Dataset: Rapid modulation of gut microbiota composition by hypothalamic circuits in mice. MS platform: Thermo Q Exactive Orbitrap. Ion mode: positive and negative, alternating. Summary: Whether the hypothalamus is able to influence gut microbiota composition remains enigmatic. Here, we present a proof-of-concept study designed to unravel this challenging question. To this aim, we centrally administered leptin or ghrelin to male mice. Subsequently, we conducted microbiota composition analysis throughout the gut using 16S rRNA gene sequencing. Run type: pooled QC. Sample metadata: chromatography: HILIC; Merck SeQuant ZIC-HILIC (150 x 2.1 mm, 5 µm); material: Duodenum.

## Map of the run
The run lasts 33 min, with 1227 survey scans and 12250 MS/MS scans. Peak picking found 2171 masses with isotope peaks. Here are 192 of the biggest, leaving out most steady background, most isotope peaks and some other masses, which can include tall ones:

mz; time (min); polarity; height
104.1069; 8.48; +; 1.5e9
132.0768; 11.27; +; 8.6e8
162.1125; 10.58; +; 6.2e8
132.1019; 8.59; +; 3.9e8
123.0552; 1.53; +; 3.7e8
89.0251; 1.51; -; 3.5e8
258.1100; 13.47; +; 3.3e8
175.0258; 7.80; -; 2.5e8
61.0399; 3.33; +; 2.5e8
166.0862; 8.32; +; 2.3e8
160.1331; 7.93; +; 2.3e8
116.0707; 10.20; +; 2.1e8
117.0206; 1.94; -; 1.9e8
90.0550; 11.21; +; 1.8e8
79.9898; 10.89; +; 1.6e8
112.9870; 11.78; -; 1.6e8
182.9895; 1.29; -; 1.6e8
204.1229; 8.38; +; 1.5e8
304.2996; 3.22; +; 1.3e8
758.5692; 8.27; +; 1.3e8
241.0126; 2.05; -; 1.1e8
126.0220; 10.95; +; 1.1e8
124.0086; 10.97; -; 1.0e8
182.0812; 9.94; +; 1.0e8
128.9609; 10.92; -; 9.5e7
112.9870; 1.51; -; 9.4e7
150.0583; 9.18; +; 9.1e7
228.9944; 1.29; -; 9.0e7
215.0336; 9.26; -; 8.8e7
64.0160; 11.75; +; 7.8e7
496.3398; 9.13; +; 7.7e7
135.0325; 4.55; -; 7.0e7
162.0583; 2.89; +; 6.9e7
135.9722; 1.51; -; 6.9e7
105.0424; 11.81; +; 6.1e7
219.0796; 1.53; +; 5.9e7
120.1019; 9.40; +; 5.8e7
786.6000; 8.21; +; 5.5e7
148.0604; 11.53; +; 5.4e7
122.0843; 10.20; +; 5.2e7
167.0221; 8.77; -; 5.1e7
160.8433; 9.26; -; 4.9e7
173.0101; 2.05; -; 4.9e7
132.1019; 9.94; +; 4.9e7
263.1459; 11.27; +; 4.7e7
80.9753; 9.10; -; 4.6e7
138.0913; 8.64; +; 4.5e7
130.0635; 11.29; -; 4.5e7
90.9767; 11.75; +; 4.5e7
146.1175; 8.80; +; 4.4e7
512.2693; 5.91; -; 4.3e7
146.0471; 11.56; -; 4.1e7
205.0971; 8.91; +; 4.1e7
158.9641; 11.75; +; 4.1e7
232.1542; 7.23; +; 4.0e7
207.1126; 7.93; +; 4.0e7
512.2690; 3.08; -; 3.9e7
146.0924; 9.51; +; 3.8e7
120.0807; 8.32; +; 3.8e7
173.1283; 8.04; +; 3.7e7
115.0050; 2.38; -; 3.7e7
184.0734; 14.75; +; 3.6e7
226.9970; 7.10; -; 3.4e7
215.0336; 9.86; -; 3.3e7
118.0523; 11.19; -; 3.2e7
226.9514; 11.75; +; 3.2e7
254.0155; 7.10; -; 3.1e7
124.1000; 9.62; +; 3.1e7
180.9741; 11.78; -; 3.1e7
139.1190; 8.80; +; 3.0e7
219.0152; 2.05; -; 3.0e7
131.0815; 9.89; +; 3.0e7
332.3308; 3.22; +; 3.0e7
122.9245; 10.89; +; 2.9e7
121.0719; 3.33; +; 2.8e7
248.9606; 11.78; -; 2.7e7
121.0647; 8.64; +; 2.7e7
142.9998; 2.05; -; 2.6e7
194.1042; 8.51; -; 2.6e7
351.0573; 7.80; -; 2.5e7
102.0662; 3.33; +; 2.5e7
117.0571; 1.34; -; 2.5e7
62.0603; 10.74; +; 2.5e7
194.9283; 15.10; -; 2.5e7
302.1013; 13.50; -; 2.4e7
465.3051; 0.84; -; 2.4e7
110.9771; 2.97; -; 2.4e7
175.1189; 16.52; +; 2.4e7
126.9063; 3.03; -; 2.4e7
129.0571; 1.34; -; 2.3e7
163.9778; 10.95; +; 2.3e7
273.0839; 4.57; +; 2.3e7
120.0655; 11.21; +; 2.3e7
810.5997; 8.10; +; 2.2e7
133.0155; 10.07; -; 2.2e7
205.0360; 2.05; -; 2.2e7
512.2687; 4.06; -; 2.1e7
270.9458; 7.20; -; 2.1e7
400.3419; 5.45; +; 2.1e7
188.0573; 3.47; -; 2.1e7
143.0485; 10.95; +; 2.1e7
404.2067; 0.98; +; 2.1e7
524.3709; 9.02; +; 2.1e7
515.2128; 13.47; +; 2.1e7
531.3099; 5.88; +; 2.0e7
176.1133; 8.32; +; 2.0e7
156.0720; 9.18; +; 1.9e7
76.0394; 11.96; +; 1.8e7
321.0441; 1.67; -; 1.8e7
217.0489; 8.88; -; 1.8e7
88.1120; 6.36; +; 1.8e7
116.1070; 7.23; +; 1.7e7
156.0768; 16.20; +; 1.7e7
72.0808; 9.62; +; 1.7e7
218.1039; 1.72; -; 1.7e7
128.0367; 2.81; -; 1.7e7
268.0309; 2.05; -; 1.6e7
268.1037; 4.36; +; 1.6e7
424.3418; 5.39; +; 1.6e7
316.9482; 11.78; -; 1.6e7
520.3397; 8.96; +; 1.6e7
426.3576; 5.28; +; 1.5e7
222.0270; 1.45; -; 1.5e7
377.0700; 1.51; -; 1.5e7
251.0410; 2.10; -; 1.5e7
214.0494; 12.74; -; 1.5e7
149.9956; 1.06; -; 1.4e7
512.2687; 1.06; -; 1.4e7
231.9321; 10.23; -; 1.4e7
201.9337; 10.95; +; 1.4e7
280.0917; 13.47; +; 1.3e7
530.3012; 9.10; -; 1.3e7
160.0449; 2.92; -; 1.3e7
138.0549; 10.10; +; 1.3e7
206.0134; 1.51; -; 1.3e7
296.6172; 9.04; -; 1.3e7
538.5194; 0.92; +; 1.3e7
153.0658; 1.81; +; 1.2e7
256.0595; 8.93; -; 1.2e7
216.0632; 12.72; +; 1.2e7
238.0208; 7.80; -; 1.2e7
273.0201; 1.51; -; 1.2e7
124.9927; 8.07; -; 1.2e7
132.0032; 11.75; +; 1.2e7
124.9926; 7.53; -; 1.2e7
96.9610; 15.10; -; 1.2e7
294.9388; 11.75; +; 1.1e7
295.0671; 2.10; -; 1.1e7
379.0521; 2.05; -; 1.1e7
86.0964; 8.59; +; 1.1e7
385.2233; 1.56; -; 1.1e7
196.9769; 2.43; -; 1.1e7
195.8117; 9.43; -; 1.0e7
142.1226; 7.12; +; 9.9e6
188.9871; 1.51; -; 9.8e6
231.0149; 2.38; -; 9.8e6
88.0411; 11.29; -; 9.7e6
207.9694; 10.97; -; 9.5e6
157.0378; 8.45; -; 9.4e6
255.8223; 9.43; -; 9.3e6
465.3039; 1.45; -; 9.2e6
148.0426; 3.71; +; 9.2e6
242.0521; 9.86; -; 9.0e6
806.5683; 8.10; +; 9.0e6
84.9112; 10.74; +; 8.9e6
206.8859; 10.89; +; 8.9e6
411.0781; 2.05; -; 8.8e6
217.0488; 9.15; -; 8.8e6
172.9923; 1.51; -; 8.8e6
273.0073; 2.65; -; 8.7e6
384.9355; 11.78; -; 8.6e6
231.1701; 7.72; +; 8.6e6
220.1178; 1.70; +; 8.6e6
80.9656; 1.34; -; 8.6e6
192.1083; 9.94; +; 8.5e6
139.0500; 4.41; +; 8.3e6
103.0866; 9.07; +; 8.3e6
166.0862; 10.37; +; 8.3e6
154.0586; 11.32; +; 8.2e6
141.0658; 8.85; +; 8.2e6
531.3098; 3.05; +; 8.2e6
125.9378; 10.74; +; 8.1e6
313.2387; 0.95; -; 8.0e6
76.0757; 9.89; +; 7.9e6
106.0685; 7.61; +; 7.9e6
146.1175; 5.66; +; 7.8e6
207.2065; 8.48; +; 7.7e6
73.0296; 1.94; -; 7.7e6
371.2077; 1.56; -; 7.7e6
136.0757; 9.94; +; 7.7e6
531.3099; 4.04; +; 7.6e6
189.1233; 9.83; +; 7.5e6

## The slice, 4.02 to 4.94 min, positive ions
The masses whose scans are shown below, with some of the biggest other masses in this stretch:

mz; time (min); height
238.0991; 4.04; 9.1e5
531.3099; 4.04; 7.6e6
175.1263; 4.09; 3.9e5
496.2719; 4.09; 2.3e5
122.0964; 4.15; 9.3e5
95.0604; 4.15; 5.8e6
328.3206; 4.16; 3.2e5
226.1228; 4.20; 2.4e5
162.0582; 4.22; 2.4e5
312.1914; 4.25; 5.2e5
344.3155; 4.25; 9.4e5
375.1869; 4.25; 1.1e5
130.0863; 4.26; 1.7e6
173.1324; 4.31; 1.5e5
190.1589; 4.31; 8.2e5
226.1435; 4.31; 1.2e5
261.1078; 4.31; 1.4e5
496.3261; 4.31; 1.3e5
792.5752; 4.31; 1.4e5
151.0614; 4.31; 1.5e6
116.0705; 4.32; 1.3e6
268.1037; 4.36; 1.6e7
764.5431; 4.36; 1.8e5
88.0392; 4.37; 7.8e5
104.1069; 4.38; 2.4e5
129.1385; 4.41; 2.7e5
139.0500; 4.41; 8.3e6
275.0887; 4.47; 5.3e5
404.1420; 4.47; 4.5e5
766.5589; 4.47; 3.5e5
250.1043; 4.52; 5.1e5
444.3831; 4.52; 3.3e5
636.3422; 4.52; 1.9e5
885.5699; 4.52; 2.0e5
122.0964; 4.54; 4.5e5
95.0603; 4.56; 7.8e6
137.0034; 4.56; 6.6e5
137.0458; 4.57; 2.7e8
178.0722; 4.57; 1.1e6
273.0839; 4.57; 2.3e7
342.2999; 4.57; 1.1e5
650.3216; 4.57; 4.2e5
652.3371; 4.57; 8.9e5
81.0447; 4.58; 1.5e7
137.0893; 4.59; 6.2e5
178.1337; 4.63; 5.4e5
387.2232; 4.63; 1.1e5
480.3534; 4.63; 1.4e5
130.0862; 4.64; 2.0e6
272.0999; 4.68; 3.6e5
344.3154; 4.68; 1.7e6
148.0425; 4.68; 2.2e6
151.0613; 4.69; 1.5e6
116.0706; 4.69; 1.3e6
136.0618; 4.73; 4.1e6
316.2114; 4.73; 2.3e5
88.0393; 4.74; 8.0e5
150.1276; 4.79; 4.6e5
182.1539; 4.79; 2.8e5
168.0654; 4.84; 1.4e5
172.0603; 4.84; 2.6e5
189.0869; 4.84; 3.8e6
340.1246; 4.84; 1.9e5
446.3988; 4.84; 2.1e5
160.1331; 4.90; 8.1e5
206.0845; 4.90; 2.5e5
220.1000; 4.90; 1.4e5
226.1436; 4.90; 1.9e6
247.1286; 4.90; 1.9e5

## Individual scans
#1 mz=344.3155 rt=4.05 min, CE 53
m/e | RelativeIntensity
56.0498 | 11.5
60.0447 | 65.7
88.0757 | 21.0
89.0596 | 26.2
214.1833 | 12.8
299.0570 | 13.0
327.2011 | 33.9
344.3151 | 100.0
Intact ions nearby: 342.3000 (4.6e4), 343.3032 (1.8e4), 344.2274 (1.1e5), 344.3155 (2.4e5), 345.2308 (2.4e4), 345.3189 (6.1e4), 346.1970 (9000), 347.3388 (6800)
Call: Tentative composition C20H42NO3+.
Peak assignments: 344.3151 C20H42NO3+ precursor | 88.0757 C4H10NO+ | 60.0447 C2H6NO+ | 56.0498 C3H6N+

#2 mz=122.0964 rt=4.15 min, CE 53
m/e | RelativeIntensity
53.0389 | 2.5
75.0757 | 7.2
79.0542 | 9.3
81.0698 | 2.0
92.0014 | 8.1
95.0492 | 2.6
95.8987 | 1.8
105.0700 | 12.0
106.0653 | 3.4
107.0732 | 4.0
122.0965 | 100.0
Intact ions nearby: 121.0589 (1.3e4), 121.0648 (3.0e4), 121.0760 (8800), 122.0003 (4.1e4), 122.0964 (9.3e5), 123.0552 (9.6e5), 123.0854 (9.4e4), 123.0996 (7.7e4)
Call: C8H12N+; most likely C8H11N as [M+H]+. No structure assigned.
Peak assignments: 122.0965 C8H12N+ precursor | 106.0653 C7H8N+ loss of CH4 | 105.0700 C8H9+ loss of NH3 | 81.0698 C6H9+ loss of C2H3N | 79.0542 C6H7+ loss of C2H5N | 53.0389 C4H5+ loss of C4H7N
Ranked candidates for C8H11N [M+H]+: 2,4,6-Trimethylpyridine, Cc1cc(C)nc(C)c1: 35% | 3,5-Xylidine, Cc1cc(C)cc(N)c1: 4% | 2,3,6-trimethylpyridine, Cc1ccc(C)c(C)n1: 3% | none of these: 58%

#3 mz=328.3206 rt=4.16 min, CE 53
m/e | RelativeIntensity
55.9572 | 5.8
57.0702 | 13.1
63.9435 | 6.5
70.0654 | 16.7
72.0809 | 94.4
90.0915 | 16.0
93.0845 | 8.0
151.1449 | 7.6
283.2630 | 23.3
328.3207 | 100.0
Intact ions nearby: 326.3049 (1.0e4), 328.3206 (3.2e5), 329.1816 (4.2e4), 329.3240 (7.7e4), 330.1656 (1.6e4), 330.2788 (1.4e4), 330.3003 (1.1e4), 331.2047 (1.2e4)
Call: C20H42NO2+; most likely C20H41NO2 as [M+H]+. No structure assigned. Likely class: Fatty Acyls.
Peak assignments: 328.3207 C20H42NO2+ precursor | 283.2630 C18H35O2+ loss of C2H7N | 90.0915 C4H12NO+ | 72.0809 C4H10N+ | 70.0654 C4H8N+ | 57.0702 C4H9+
Ranked candidates for C20H41NO2 [M+H]+: 2-(dimethylamino)ethyl hexadecanoate, CCCCCCCCCCCCCCCC(=O)OCCN(C)C: 16% | 1-(dimethylamino)ethyl hexadecanoate, CCCCCCCCCCCCCCCC(=O)OC(C)N(C)C: 9% | none of these: 75%

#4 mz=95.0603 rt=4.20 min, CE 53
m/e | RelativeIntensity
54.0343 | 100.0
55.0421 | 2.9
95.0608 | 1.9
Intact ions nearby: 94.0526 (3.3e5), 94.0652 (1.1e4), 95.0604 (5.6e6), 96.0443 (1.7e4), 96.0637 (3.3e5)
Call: The ion is C5H7N2+.
Peak assignments: 95.0608 C5H7N2+ precursor | 54.0343 C3H4N+ loss of C2H3N

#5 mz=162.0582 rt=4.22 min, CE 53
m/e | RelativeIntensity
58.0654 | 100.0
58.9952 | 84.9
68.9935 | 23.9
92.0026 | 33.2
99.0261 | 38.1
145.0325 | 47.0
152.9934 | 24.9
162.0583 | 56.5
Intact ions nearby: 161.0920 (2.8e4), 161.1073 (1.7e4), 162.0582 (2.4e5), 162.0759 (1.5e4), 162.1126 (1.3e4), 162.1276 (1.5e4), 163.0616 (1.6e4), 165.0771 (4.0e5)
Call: C6H12NO2S+; most likely C6H11NO2S as [M+H]+. No structure assigned.
Peak assignments: 162.0583 C6H12NO2S+ precursor | 145.0325 C6H9O2S+ loss of NH3 | 99.0261 C5H7S+ loss of CH5NO2 | 58.9952 C2H3S+ | 58.0654 C3H8N+
Ranked candidates for C6H11NO2S [M+H]+: CC1(C)NC(C(=O)O)CS1: 29% | 2-ethyl-1,3-thiazolidine-4-carboxylic acid, CCC1NC(C(=O)O)CS1: 24% | 6-methylthiomorpholine-3-carboxylic acid, CC1CNC(C(=O)O)CS1: 4% | none of these: 43%

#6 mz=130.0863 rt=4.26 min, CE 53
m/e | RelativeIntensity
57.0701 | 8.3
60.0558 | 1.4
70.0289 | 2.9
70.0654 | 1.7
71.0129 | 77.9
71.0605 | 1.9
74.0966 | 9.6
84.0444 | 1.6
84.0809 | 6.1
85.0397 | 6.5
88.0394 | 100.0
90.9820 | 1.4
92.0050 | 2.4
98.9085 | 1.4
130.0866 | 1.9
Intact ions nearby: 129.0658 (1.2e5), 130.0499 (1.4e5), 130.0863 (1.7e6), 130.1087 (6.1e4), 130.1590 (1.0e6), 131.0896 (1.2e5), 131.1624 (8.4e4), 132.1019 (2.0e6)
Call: C6H12NO2+; most likely C6H11NO2 as [M+H]+. No structure assigned.
Peak assignments: 130.0866 C6H12NO2+ precursor | 88.0394 C3H6NO2+ loss of C3H6 | 84.0809 C5H10N+ loss of CH2O2 | 74.0966 C4H12N+ loss of C2O2 | 71.0129 C3H3O2+ loss of C3H9N | 57.0701 C4H9+ loss of C2H3NO2
Ranked candidates for C6H11NO2 [M+H]+: CC(C)NC(=O)C=CO (in silico): 9% | 3-propoxyprop-2-enamide, CCCOC=CC(N)=O: 3% | 3-hydroxy-N-propylprop-2-enamide, CCCNC(=O)C=CO: 3% | none of these: 85%

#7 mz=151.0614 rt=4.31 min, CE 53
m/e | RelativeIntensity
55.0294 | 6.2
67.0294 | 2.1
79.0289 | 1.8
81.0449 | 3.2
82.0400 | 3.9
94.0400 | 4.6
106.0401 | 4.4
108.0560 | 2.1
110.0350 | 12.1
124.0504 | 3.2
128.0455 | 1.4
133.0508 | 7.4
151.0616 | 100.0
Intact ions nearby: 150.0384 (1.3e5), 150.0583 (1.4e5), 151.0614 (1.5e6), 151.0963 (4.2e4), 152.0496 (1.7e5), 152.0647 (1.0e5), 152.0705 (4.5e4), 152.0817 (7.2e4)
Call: Level 3: related to the [M+H]+ ion of Hypoxanthine, O=c1[nH]cnc2[nH]cnc12, with +CH2 (+14.0157 Da). So [M+H]+ of C6H6N4O. Suggests one more CH2 (methylated form or homolog). Treat the relationship as a lead only.
Peak assignments: 151.0616 C6H7N4O+ precursor | 133.0508 C6H5N4+ loss of H2O | 124.0504 C5H6N3O+ loss of HCN | 110.0350 C4H4N3O+ loss of C2H3N | 108.0560 C5H6N3+ loss of HNCO | 106.0401 C5H4N3+ loss of CH3NO | 94.0400 C4H4N3+ loss of C2H3NO | 82.0400 C3H4N3+ loss of C3H3NO | 81.0449 C4H5N2+ loss of C2H2N2O | 79.0289 C4H3N2+ loss of C2H4N2O | 67.0294 C3H3N2+ loss of C3H4N2O | 55.0294 C2H3N2+ loss of C4H4N2O

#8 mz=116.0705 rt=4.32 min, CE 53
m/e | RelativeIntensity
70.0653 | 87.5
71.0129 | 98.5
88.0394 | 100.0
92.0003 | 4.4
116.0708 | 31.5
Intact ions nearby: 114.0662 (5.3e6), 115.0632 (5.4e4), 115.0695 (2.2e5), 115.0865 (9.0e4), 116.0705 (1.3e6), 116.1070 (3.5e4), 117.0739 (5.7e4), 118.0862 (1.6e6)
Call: C5H10NO2+; most likely C5H9NO2 as [M+H]+. No structure assigned.
Peak assignments: 116.0708 C5H10NO2+ precursor | 88.0394 C3H6NO2+ loss of C2H4 | 71.0129 C3H3O2+ loss of C2H7N | 70.0653 C4H8N+ loss of CH2O2

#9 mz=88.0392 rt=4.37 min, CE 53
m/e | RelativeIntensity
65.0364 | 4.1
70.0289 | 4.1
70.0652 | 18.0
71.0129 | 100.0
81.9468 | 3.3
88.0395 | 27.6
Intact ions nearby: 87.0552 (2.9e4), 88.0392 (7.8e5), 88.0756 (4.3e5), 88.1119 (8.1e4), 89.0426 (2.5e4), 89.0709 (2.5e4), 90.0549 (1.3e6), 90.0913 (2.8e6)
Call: The ion is C3H6NO2+.
Peak assignments: 88.0395 C3H6NO2+ precursor | 71.0129 C3H3O2+ loss of NH3 | 70.0289 C3H4NO+ loss of H2O

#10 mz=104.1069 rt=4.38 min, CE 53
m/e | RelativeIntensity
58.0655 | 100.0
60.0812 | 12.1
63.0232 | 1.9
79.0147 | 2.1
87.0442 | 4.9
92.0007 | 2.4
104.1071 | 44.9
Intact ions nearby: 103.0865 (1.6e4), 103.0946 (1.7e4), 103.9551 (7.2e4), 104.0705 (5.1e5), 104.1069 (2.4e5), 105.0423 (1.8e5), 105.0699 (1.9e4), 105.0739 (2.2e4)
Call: The ion is C5H14NO+. Likely class: Organonitrogen compounds.
Peak assignments: 104.1071 C5H14NO+ precursor | 60.0812 C3H10N+ loss of C2H4O | 58.0655 C3H8N+ loss of C2H6O

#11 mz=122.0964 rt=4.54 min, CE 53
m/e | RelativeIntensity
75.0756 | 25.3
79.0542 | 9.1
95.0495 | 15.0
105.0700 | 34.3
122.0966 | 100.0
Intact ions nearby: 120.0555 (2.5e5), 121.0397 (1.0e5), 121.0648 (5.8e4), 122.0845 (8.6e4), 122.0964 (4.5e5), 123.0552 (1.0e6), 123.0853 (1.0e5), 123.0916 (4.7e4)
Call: The ion is C8H12N+.
Peak assignments: 122.0966 C8H12N+ precursor | 105.0700 C8H9+ loss of NH3 | 79.0542 C6H7+ loss of C2H5N

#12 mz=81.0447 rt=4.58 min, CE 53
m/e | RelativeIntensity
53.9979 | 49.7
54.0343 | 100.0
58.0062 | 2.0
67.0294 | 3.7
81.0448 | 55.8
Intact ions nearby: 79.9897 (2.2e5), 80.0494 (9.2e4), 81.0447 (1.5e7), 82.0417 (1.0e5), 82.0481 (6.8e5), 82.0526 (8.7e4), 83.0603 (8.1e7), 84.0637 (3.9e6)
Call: C4H5N2+; most likely C4H4N2 as [M+H]+. No structure assigned.
Peak assignments: 81.0448 C4H5N2+ precursor | 54.0343 C3H4N+ loss of HCN

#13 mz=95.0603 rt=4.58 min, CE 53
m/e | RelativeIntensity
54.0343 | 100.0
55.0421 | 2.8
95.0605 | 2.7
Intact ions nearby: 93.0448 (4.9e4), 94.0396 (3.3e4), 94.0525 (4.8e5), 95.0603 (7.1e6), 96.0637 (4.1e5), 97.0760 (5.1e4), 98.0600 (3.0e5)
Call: The ion is C5H7N2+.
Peak assignments: 95.0605 C5H7N2+ precursor | 54.0343 C3H4N+ loss of C2H3N

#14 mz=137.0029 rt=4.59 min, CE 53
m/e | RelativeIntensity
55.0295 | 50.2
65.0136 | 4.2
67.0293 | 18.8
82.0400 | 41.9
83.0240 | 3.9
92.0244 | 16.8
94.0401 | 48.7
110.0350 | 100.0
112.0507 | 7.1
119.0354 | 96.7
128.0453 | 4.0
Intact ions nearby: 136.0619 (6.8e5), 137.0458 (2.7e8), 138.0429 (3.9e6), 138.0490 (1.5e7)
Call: Unassigned. The spectrum may be mixed.

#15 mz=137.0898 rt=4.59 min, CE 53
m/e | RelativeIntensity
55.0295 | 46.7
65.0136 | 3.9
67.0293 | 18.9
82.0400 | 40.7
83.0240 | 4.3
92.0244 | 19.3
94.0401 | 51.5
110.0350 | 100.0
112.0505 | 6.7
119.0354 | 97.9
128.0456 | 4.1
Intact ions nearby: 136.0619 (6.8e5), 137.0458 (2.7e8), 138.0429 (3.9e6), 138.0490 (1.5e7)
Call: Unassigned. The spectrum may be mixed.

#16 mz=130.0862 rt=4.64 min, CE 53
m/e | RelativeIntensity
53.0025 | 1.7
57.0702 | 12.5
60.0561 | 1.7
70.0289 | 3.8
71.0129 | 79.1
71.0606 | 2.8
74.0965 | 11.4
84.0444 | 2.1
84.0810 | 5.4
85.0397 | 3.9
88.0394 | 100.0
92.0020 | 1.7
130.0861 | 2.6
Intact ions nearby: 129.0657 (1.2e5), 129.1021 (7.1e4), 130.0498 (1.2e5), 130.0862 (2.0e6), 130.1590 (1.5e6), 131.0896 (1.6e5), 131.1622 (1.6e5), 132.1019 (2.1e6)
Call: C6H12NO2+; most likely C6H11NO2 as [M+H]+. No structure assigned.
Peak assignments: 130.0861 C6H12NO2+ precursor | 88.0394 C3H6NO2+ loss of C3H6 | 84.0810 C5H10N+ loss of CH2O2 | 74.0965 C4H12N+ loss of C2O2 | 71.0129 C3H3O2+ loss of C3H9N | 57.0702 C4H9+ loss of C2H3NO2
Ranked candidates for C6H11NO2 [M+H]+: CC(C)NC(=O)C=CO (in silico): 9% | 3-propoxyprop-2-enamide, CCCOC=CC(N)=O: 3% | 3-hydroxy-N-propylprop-2-enamide, CCCNC(=O)C=CO: 3% | none of these: 85%

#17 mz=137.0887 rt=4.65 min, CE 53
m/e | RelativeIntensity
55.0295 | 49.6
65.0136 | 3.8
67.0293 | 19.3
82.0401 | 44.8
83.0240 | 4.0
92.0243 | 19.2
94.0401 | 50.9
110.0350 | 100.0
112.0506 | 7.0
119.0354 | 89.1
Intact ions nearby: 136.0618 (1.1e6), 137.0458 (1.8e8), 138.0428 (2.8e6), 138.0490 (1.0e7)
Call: No annotation. The spectrum may be mixed.

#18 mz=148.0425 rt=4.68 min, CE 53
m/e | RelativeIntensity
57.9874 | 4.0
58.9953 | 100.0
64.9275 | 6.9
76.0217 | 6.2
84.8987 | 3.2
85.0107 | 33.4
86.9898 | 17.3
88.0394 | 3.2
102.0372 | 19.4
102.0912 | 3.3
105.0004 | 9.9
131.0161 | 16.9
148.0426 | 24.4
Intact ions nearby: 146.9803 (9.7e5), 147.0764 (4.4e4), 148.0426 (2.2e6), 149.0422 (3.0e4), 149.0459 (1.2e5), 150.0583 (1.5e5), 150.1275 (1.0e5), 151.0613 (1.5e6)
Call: The ion is C5H10NO2S+.
Peak assignments: 148.0426 C5H10NO2S+ precursor | 131.0161 C5H7O2S+ loss of NH3 | 105.0004 C3H5O2S+ loss of C2H5N | 102.0372 C4H8NS+ loss of CH2O2 | 86.9898 C3H3OS+ loss of C2H7NO | 85.0107 C4H5S+ loss of CH5NO2 | 76.0217 C2H6NS+ loss of C3H4O2 | 58.9953 C2H3S+ loss of C3H7NO2

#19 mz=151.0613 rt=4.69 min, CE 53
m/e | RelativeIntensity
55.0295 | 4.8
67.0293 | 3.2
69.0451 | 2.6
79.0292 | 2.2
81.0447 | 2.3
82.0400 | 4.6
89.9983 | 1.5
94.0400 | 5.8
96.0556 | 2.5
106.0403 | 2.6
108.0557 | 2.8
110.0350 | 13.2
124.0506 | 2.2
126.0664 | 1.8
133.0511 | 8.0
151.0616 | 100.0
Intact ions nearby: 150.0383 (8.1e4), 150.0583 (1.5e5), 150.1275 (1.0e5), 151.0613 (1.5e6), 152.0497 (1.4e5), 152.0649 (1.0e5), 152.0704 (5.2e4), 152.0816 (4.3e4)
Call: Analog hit: Hypoxanthine | O=c1[nH]cnc2[nH]cnc12 | [M+H]+ | delta +14.0157 | +CH2. That gives C6H6N4O ([M+H]+). Treat the relationship as a lead only.
Peak assignments: 151.0616 C6H7N4O+ precursor | 133.0511 C6H5N4+ loss of H2O | 124.0506 C5H6N3O+ loss of HCN | 110.0350 C4H4N3O+ loss of C2H3N | 108.0557 C5H6N3+ loss of HNCO | 106.0403 C5H4N3+ loss of CH3NO | 96.0556 C4H6N3+ loss of C2HNO | 94.0400 C4H4N3+ loss of C2H3NO | 82.0400 C3H4N3+ loss of C3H3NO | 81.0447 C4H5N2+ loss of C2H2N2O | 79.0292 C4H3N2+ loss of C2H4N2O | 69.0451 C3H5N2+ loss of C3H2N2O | 67.0293 C3H3N2+ loss of C3H4N2O | 55.0295 C2H3N2+ loss of C4H4N2O

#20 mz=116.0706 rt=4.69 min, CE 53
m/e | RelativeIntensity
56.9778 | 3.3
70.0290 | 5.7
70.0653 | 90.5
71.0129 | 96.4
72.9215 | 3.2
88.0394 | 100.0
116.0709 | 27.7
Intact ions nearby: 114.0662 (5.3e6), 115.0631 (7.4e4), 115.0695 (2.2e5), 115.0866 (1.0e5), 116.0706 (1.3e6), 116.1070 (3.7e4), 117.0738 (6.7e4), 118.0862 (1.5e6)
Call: C5H10NO2+; most likely C5H9NO2 as [M+H]+. No structure assigned.
Peak assignments: 116.0709 C5H10NO2+ precursor | 88.0394 C3H6NO2+ loss of C2H4 | 71.0129 C3H3O2+ loss of C2H7N | 70.0653 C4H8N+ loss of CH2O2 | 70.0290 C3H4NO+ loss of C2H6O

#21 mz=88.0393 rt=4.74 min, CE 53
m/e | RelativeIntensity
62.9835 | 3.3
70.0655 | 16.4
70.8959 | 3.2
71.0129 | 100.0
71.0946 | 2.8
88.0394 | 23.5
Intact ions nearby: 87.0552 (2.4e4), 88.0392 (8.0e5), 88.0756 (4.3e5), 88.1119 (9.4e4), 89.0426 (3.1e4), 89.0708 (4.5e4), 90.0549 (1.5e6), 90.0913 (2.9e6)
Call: The ion is C3H6NO2+.
Peak assignments: 88.0394 C3H6NO2+ precursor | 71.0129 C3H3O2+ loss of NH3

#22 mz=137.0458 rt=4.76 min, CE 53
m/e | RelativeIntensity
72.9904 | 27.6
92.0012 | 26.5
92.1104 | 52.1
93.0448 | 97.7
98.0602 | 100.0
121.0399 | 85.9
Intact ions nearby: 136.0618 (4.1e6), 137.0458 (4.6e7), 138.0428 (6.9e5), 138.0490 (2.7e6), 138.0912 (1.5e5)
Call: C5H5N4O+; most likely C5H4N4O as [M+H]+. No structure assigned. Some main peaks are unassigned, so the spectrum may be mixed.

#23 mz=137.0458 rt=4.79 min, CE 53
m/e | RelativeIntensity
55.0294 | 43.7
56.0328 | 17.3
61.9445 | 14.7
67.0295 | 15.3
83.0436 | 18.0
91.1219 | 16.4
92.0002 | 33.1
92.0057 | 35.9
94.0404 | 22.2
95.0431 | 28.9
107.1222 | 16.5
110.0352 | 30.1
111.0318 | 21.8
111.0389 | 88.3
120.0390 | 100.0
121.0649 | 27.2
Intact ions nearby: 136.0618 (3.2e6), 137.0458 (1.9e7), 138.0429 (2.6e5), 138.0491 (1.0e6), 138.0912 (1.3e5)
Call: C5H5N4O+; most likely C5H4N4O as [M+H]+. No structure assigned. Some main peaks are unassigned, so the spectrum may be mixed.

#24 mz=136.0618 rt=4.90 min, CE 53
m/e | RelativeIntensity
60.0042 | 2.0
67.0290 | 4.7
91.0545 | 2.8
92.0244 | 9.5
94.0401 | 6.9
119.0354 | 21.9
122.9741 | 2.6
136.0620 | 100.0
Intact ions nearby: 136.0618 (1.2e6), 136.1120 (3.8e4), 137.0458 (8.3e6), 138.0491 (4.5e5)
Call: The ion is C5H6N5+.
Peak assignments: 136.0620 C5H6N5+ precursor | 119.0354 C5H3N4+ loss of NH3 | 94.0401 C4H4N3+ loss of CH2N2 | 92.0244 C4H2N3+ loss of CH4N2 | 67.0290 C3H3N2+ loss of C2H3N3

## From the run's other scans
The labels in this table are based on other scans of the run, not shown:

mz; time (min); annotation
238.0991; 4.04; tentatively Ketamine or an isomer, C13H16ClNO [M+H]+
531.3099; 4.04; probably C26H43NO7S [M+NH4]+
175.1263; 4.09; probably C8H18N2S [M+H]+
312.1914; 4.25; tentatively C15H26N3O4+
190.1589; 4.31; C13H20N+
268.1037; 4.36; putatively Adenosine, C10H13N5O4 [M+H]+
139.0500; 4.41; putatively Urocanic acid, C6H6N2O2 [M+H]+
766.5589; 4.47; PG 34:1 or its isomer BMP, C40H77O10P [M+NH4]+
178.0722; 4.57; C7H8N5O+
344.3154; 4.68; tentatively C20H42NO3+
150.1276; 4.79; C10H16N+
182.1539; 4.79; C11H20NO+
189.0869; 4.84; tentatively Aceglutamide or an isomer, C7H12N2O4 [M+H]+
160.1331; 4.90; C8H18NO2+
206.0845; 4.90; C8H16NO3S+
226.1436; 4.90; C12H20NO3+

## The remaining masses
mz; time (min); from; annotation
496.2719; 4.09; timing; probably [M+H-H2O]+ of the molecule that gives 531.3099 (C26H43NO7S)
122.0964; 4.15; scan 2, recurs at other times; probably C8H11N [M+H]+ (perhaps background, or a peak's tail)
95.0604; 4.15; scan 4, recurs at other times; C5H7N2+ (perhaps background, or a peak's tail)
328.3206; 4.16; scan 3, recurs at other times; probably C20H41NO2 [M+H]+ (perhaps background, or a peak's tail)
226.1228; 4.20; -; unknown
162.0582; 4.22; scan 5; probably C6H11NO2S [M+H]+
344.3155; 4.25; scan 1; tentatively C20H42NO3+
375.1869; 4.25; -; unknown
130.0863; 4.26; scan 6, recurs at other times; probably C6H11NO2 [M+H]+ (perhaps background, or a peak's tail)
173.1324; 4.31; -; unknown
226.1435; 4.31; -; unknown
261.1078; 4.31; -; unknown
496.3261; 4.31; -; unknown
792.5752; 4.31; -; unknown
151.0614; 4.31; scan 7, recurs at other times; probably C6H6N4O [M+H]+ (perhaps background, or a peak's tail)
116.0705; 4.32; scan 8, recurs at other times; probably C5H9NO2 [M+H]+ (perhaps background, or a peak's tail)
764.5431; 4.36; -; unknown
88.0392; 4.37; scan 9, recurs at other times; C3H6NO2+ (perhaps background, or a peak's tail)
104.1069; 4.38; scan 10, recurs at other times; C5H14NO+ (perhaps background, or a peak's tail)
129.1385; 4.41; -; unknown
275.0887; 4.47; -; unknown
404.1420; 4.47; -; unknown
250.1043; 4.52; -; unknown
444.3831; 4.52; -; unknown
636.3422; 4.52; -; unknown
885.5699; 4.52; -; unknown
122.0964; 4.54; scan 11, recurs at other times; C8H12N+ (perhaps background, or a peak's tail)
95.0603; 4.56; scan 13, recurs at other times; C5H7N2+ (perhaps background, or a peak's tail)
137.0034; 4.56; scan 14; unknown
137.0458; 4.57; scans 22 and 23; probably C5H4N4O [M+H]+ (the spectrum may be mixed)
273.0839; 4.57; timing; probably [2M+H]+ of the molecule that gives 137.0458 (C5H4N4O)
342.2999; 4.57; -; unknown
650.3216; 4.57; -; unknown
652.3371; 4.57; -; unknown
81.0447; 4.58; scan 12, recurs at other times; probably C4H4N2 [M+H]+ (perhaps background, or a peak's tail)
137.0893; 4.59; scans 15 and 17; unknown
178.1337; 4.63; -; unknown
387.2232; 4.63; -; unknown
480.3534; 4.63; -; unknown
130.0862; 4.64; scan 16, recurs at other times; probably C6H11NO2 [M+H]+ (perhaps background, or a peak's tail)
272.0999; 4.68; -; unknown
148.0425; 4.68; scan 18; C5H10NO2S+
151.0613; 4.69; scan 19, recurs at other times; probably C6H6N4O [M+H]+ (perhaps background, or a peak's tail)
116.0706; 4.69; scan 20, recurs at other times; probably C5H9NO2 [M+H]+ (perhaps background, or a peak's tail)
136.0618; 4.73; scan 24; C5H6N5+
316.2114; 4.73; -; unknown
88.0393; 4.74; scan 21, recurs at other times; C3H6NO2+ (perhaps background, or a peak's tail)
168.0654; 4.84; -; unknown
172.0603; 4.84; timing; probably [M+H-NH3]+ of the molecule that gives 189.0869 (tentatively Aceglutamide or an isomer)
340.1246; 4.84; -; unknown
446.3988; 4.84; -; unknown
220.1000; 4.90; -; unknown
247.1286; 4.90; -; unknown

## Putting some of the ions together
- At 4.04 min, 2 masses probably come from one molecule, C26H43NO7S: 531.3099 [M+NH4]+ and 496.2719 [M+H-H2O]+.
- At 4.57 min, 2 masses probably come from one molecule, C5H4N4O: 137.0458 [M+H]+ and 273.0839 [2M+H]+.
- At 4.84 min, 2 masses probably come from one molecule, tentatively Aceglutamide or an isomer (C7H12N2O4): 189.0869 [M+H]+ and 172.0603 [M+H-NH3]+.